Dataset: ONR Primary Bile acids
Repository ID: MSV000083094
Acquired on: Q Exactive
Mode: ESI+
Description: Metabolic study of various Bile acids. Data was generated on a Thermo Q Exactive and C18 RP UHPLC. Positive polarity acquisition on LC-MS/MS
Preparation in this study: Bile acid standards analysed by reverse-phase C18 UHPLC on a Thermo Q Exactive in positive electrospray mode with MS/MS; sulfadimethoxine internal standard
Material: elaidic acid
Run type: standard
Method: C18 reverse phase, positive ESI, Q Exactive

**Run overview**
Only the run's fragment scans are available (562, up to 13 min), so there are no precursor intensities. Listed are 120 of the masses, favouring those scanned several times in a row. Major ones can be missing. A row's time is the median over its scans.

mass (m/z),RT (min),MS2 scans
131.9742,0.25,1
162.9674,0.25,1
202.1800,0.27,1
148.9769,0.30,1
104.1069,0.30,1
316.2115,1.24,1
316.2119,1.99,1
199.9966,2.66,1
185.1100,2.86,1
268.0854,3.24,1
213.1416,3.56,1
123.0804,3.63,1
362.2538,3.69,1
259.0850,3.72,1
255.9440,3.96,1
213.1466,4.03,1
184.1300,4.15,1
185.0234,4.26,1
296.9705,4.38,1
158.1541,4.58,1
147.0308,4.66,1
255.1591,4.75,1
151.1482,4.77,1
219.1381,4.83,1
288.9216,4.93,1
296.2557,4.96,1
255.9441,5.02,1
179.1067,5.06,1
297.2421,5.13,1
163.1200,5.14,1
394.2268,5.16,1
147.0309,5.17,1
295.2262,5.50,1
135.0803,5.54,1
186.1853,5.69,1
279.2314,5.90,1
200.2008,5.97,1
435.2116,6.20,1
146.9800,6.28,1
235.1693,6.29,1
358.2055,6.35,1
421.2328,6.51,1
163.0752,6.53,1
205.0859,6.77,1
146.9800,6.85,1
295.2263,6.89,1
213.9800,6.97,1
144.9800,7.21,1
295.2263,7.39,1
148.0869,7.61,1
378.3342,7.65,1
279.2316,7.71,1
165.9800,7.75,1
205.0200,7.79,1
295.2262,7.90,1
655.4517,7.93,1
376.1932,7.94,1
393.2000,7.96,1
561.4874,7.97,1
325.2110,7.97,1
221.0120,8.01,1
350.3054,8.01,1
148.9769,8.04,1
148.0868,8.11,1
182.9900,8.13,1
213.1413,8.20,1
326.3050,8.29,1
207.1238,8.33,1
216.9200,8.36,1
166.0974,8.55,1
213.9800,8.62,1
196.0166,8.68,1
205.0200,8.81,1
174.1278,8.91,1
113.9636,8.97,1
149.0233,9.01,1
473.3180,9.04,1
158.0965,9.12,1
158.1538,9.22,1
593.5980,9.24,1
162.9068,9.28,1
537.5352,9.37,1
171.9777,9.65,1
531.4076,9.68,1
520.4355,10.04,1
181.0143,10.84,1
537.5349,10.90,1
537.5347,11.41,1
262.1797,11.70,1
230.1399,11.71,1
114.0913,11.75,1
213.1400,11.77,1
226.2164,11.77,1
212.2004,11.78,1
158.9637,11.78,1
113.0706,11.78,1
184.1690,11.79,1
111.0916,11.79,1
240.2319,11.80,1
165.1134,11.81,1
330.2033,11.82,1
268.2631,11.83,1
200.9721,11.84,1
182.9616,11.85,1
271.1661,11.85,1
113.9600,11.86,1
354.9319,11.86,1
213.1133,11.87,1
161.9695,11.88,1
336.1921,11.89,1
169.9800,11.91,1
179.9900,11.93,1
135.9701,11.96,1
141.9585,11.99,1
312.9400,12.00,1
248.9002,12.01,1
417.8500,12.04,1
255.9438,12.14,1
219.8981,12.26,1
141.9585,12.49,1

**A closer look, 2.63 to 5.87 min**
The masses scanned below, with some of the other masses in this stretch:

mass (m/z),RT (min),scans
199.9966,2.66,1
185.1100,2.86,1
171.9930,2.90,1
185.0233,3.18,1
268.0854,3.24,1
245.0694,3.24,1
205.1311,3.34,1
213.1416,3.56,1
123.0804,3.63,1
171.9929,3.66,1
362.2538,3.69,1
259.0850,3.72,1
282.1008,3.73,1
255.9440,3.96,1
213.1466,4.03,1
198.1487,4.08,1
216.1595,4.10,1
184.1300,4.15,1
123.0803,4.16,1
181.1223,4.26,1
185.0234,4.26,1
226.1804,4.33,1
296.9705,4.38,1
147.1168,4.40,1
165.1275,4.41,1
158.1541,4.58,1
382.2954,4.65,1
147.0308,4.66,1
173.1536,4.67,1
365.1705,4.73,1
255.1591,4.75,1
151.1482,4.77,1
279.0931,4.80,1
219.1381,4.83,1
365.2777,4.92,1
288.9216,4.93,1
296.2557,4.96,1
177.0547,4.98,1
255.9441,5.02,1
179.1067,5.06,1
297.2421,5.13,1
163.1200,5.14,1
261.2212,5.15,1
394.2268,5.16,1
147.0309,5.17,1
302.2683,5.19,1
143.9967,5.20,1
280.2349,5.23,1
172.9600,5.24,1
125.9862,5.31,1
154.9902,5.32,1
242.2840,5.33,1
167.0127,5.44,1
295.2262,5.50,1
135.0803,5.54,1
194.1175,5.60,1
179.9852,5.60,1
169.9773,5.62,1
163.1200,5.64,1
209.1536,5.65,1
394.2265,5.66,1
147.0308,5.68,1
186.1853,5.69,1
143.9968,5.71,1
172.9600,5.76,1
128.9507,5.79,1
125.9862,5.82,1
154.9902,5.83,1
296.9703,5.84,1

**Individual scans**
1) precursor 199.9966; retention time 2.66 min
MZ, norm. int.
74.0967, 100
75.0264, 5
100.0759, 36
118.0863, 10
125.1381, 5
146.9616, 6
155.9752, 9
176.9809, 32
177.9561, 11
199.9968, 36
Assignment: Likely inorganic or metal-containing ion. This scan alone may not settle the call. Estimated probability 0.73.

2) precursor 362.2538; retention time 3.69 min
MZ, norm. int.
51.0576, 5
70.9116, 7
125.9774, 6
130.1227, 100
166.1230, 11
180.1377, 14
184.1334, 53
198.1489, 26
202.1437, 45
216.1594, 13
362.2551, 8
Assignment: Level 4: C18H36NO6+.
Annotated peaks: m/z 130.1227 C7H16NO+; m/z 166.1230 C10H16NO+; m/z 180.1377 C11H18NO+; m/z 184.1334 C10H18NO2+ (loss of C8H18O4); m/z 198.1489 C11H20NO2+ (loss of C7H16O4); m/z 202.1437 C10H20NO3+ (loss of C8H16O3); m/z 216.1594 C11H22NO3+ (loss of C7H14O3); m/z 362.2551 C18H36NO6+ (precursor)

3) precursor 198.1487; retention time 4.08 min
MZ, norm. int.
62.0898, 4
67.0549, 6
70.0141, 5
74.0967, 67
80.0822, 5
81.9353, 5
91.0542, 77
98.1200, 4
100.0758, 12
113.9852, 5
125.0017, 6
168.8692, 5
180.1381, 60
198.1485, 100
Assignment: The ion is C11H20NO2+. Estimated probability 0.97.
Annotated peaks: m/z 67.0549 C5H7+ (loss of C6H13NO2); m/z 74.0967 C4H12N+ (loss of C7H8O2); m/z 91.0542 C7H7+; m/z 100.0758 C5H10NO+ (loss of C6H10O); m/z 180.1381 C11H18NO+ (loss of H2O); m/z 198.1485 C11H20NO2+ (precursor)

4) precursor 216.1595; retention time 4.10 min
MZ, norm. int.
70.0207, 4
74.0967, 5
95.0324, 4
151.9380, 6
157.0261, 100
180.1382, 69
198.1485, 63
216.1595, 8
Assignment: Ion C11H22NO3+, likely [M+H]+ of C11H21NO3; structure open. Estimated probability 0.89.
Annotated peaks: m/z 74.0967 C4H12N+ (loss of C7H10O3); m/z 180.1382 C11H18NO+ (loss of 2 H2O); m/z 198.1485 C11H20NO2+ (loss of H2O); m/z 216.1595 C11H22NO3+ (precursor)

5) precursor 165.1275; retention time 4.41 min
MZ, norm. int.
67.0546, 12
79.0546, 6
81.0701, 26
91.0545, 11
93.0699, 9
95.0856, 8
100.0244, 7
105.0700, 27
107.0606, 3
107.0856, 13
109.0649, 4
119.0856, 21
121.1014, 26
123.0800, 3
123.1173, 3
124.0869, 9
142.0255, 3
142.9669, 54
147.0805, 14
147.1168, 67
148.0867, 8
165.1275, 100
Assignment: The ion is C11H17O+. Estimated probability 1.00.
Annotated peaks: m/z 67.0546 C5H7+ (loss of C6H10O); m/z 79.0546 C6H7+ (loss of C5H10O); m/z 81.0701 C6H9+ (loss of C5H8O); m/z 91.0545 C7H7+ (loss of C4H10O); m/z 93.0699 C7H9+ (loss of C4H8O); m/z 95.0856 C7H11+ (loss of C4H6O); m/z 105.0700 C8H9+ (loss of C3H8O); m/z 107.0856 C8H11+ (loss of C3H6O); m/z 109.0649 C7H9O+ (loss of C4H8); m/z 119.0856 C9H11+ (loss of C2H6O); m/z 121.1014 C9H13+ (loss of C2H4O); m/z 123.0800 C8H11O+ (loss of C3H6); m/z 123.1173 C9H15+ (loss of C2H2O); m/z 147.1168 C11H15+ (loss of H2O); m/z 165.1275 C11H17O+ (precursor)

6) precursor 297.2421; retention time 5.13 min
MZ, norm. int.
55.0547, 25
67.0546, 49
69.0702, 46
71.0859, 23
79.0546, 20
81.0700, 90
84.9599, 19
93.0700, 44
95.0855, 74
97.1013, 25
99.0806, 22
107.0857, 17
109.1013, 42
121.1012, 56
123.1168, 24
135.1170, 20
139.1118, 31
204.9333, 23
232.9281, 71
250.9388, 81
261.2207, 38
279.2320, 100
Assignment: The ion is C18H33O3+. Estimated probability 1.00.
Annotated peaks: m/z 55.0547 C4H7+; m/z 67.0546 C5H7+; m/z 69.0702 C5H9+; m/z 71.0859 C5H11+; m/z 79.0546 C6H7+; m/z 81.0700 C6H9+; m/z 93.0700 C7H9+; m/z 95.0855 C7H11+; m/z 97.1013 C7H13+; m/z 99.0806 C6H11O+ (loss of C12H22O2); m/z 107.0857 C8H11+ (loss of C10H22O3); m/z 109.1013 C8H13+ (loss of C10H20O3); m/z 121.1012 C9H13+ (loss of C9H20O3); m/z 123.1168 C9H15+ (loss of C9H18O3); m/z 135.1170 C10H15+ (loss of C8H18O3); m/z 139.1118 C9H15O+ (loss of C9H18O2); m/z 261.2207 C18H29O+ (loss of 2 H2O); m/z 279.2320 C18H31O2+ (loss of H2O)

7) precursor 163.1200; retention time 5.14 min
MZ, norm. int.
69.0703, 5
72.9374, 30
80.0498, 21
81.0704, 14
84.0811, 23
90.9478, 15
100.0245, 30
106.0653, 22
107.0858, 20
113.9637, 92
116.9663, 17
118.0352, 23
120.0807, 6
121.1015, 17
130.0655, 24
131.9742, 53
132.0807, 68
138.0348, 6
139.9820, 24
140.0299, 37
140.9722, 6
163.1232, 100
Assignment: No formula scored well. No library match.

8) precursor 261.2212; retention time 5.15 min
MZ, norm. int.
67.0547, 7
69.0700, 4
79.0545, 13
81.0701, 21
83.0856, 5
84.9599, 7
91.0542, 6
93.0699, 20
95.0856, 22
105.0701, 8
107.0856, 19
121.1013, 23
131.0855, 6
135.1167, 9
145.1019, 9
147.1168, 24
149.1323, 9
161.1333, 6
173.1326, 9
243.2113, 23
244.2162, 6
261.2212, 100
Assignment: The ion is C18H29O+. Estimated probability 1.00.
Annotated peaks: m/z 67.0547 C5H7+ (loss of C13H22O); m/z 69.0700 C5H9+ (loss of C13H20O); m/z 79.0545 C6H7+ (loss of C12H22O); m/z 81.0701 C6H9+ (loss of C12H20O); m/z 83.0856 C6H11+ (loss of C12H18O); m/z 91.0542 C7H7+ (loss of C11H22O); m/z 93.0699 C7H9+ (loss of C11H20O); m/z 95.0856 C7H11+ (loss of C11H18O); m/z 105.0701 C8H9+ (loss of C10H20O); m/z 107.0856 C8H11+ (loss of C10H18O); m/z 121.1013 C9H13+ (loss of C9H16O); m/z 131.0855 C10H11+ (loss of C8H18O); m/z 135.1167 C10H15+ (loss of C8H14O); m/z 145.1019 C11H13+ (loss of C7H16O); m/z 147.1168 C11H15+ (loss of C7H14O); m/z 149.1323 C11H17+ (loss of C7H12O); m/z 161.1333 C12H17+ (loss of C6H12O); m/z 173.1326 C13H17+ (loss of C5H12O); m/z 243.2113 C18H27+ (loss of H2O); m/z 261.2212 C18H29O+ (precursor)

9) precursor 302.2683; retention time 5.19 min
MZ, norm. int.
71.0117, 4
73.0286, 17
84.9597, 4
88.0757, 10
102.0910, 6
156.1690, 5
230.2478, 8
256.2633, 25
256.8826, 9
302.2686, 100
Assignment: Ion C17H36NO3+, likely [M+H]+ of C17H35NO3; structure open. Estimated probability 0.71.
Annotated peaks: m/z 73.0286 C3H5O2+; m/z 88.0757 C4H10NO+; m/z 102.0910 C5H12NO+; m/z 230.2478 C14H32NO+ (loss of C3H4O2); m/z 256.2633 C16H34NO+ (loss of CH2O2); m/z 302.2686 C17H36NO3+ (precursor)

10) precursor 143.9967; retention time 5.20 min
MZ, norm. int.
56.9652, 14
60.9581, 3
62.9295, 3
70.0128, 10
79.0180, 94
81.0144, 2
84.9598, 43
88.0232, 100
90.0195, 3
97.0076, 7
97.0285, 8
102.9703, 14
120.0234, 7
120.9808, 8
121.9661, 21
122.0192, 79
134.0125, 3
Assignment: No formula scored well. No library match.

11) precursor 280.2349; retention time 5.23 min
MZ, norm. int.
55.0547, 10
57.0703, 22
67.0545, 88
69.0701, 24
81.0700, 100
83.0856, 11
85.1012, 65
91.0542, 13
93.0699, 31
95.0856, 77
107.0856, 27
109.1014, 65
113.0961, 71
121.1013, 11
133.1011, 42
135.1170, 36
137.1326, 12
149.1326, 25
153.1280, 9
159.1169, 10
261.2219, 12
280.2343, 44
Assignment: Best ion formula, uncertain: C18H31O2+. The selected precursor is its M+1 isotope peak. Estimated probability 0.60.

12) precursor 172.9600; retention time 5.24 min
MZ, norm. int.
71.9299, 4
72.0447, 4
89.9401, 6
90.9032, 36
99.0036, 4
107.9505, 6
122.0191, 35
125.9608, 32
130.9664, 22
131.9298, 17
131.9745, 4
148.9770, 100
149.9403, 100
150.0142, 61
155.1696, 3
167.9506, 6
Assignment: Likely inorganic or metal-containing ion. Estimated probability 0.80.

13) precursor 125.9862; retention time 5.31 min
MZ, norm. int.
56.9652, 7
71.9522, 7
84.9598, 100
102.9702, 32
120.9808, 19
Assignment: Probably not a sample metabolite as such: calcium adduct ion, CaC3H4NO2+. Estimated probability 0.65.

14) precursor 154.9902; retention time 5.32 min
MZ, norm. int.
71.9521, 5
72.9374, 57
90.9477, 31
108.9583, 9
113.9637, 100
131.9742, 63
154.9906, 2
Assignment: Likely inorganic or metal-containing ion. Estimated probability 0.80.

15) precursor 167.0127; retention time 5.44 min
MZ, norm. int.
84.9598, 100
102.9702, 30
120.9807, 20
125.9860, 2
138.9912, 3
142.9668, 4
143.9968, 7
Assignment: Likely inorganic or metal-containing ion. Estimated probability 0.80.

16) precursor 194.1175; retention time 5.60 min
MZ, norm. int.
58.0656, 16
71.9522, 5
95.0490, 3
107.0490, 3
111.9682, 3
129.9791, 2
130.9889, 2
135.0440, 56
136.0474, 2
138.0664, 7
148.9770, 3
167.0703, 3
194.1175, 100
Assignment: Ion C11H16NO2+, likely [M]+ of C11H16NO2; structure open. Estimated probability 0.78.
Ranked candidates for C11H16NO2 [M]+: (4-carboxyphenyl)methyl-trimethylazanium, C[N+](C)(C)Cc1ccc(C(=O)O)cc1 (48%); (3-carboxyphenyl)methyl-trimethylazanium, C[N+](C)(C)Cc1cccc(C(=O)O)c1 (3%); not listed (49%)
Annotated peaks: m/z 58.0656 C3H8N+ (loss of C8H8O2); m/z 95.0490 C6H7O+ (loss of C5H9NO); m/z 107.0490 C7H7O+ (loss of C4H9NO); m/z 135.0440 C8H7O2+ (loss of C3H9N); m/z 194.1175 C11H16NO2+ (precursor)

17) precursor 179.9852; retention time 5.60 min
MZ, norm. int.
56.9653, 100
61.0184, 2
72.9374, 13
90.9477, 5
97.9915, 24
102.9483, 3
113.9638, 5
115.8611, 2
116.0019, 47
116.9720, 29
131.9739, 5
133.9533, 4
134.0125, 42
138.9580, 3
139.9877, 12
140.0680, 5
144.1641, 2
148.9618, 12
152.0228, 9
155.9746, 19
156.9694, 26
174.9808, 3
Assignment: Likely inorganic or metal-containing ion. Estimated probability 0.80.

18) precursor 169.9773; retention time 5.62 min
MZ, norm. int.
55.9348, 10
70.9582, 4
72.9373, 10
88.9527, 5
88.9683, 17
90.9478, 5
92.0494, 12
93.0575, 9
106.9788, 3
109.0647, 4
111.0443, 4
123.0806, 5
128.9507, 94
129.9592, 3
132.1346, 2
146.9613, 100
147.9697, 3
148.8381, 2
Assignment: Likely inorganic or metal-containing ion. Estimated probability 0.80.

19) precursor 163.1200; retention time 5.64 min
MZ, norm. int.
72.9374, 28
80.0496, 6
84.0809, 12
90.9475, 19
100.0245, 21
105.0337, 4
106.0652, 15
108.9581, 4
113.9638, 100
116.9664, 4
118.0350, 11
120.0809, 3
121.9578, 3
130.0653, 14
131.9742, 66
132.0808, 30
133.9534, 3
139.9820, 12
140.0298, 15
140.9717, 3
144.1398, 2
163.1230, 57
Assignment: No formula scored well. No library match.

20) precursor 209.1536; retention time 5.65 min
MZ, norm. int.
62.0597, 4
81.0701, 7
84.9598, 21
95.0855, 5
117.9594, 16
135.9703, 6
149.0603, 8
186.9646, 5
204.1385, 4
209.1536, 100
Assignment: The ion is C13H21O2+. This scan alone may not settle the call.

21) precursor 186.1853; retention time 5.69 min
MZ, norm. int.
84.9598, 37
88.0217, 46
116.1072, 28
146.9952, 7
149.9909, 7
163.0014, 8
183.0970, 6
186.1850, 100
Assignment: Ion C11H24NO+, likely [M+H]+ of C11H23NO; structure open.

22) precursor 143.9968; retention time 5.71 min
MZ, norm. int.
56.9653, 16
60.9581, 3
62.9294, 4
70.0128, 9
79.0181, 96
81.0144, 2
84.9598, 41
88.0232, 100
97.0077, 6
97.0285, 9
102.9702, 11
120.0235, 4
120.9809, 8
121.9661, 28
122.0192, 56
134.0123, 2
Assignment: No formula scored well. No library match.

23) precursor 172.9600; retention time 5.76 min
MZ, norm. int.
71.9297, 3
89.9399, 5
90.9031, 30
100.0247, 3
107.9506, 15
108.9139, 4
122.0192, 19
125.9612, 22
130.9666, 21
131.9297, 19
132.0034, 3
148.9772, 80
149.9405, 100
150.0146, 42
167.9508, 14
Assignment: Likely inorganic or metal-containing ion. Estimated probability 0.80.

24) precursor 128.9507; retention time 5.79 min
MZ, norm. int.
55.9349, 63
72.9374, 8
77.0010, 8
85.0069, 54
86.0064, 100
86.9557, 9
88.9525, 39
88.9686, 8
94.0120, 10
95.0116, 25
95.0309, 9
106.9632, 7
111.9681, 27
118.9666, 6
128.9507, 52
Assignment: Likely inorganic or metal-containing ion. Estimated probability 0.80.

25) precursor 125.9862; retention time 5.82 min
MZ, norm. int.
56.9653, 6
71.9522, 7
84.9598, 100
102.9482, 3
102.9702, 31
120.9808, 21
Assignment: Probably not a sample metabolite as such: calcium adduct ion, CaC3H4NO2+. Estimated probability 0.65.

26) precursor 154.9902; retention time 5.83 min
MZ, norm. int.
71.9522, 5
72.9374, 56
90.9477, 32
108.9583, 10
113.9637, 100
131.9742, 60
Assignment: Likely inorganic or metal-containing ion. Estimated probability 0.80.

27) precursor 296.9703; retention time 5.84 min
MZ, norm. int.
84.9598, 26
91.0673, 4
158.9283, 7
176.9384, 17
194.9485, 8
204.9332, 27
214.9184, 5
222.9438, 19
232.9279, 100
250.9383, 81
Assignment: Likely inorganic or metal-containing ion. Estimated probability 0.80.

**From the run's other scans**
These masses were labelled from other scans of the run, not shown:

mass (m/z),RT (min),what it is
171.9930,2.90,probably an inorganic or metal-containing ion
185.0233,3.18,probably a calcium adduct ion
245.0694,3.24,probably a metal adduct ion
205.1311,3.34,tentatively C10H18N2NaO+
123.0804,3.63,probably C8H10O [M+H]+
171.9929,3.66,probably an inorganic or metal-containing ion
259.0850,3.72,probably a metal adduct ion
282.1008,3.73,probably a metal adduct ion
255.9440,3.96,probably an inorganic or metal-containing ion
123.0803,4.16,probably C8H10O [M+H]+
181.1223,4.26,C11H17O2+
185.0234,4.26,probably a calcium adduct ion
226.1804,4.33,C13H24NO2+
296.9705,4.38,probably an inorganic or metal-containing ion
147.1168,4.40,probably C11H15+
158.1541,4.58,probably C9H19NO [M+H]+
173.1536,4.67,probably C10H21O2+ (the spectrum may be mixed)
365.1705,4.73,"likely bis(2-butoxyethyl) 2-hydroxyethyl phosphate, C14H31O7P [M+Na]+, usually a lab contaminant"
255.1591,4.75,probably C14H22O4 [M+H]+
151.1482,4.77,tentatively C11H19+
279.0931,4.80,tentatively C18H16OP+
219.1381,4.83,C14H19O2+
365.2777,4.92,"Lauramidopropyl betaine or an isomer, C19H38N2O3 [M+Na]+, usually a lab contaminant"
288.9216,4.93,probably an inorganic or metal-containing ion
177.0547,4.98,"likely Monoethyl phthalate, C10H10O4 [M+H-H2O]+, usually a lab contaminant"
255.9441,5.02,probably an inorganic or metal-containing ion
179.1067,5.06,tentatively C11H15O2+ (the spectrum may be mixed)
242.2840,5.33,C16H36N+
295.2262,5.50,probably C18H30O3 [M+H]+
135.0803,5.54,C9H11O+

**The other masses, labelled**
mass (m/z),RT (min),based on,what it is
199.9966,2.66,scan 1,probably an inorganic or metal-containing ion
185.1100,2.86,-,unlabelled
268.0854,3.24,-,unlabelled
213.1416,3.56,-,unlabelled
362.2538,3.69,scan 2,C18H36NO6+
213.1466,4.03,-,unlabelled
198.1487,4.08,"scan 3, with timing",probably [M+H-H2O]+ of the molecule that gives 216.1595 (C11H21NO3)
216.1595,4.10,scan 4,probably C11H21NO3 [M+H]+
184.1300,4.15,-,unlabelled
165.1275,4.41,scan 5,C11H17O+
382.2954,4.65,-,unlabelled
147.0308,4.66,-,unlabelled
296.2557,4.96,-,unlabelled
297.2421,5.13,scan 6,C18H33O3+
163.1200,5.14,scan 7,unlabelled
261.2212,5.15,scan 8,C18H29O+
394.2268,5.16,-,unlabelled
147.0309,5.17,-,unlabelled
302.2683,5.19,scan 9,probably C17H35NO3 [M+H]+
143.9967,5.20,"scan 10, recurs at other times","unlabelled (perhaps background, or a peak's tail)"
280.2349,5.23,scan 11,perhaps an isotope peak of C18H31O2+
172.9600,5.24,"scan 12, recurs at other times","probably an inorganic or metal-containing ion (perhaps background, or a peak's tail)"
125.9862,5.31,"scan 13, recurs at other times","probably a calcium adduct ion (perhaps background, or a peak's tail)"
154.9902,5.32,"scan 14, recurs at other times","probably an inorganic or metal-containing ion (perhaps background, or a peak's tail)"
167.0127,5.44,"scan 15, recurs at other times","probably an inorganic or metal-containing ion (perhaps background, or a peak's tail)"
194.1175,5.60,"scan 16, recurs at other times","probably C11H16NO2 [M]+ (perhaps background, or a peak's tail)"
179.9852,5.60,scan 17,probably an inorganic or metal-containing ion
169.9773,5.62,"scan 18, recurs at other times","probably an inorganic or metal-containing ion (perhaps background, or a peak's tail)"
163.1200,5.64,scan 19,unlabelled
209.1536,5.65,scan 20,probably C13H21O2+
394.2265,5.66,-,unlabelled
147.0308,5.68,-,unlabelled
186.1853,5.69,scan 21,probably C11H23NO [M+H]+
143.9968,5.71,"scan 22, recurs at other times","unlabelled (perhaps background, or a peak's tail)"
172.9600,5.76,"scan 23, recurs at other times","probably an inorganic or metal-containing ion (perhaps background, or a peak's tail)"
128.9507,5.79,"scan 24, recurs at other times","probably an inorganic or metal-containing ion (perhaps background, or a peak's tail)"
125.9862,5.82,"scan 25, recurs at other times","probably a calcium adduct ion (perhaps background, or a peak's tail)"
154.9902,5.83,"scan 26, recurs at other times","probably an inorganic or metal-containing ion (perhaps background, or a peak's tail)"
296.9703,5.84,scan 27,probably an inorganic or metal-containing ion

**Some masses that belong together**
- At 4.10 min, 2 masses probably come from one molecule, C11H21NO3: 216.1595 [M+H]+ and 198.1487 [M+H-H2O]+.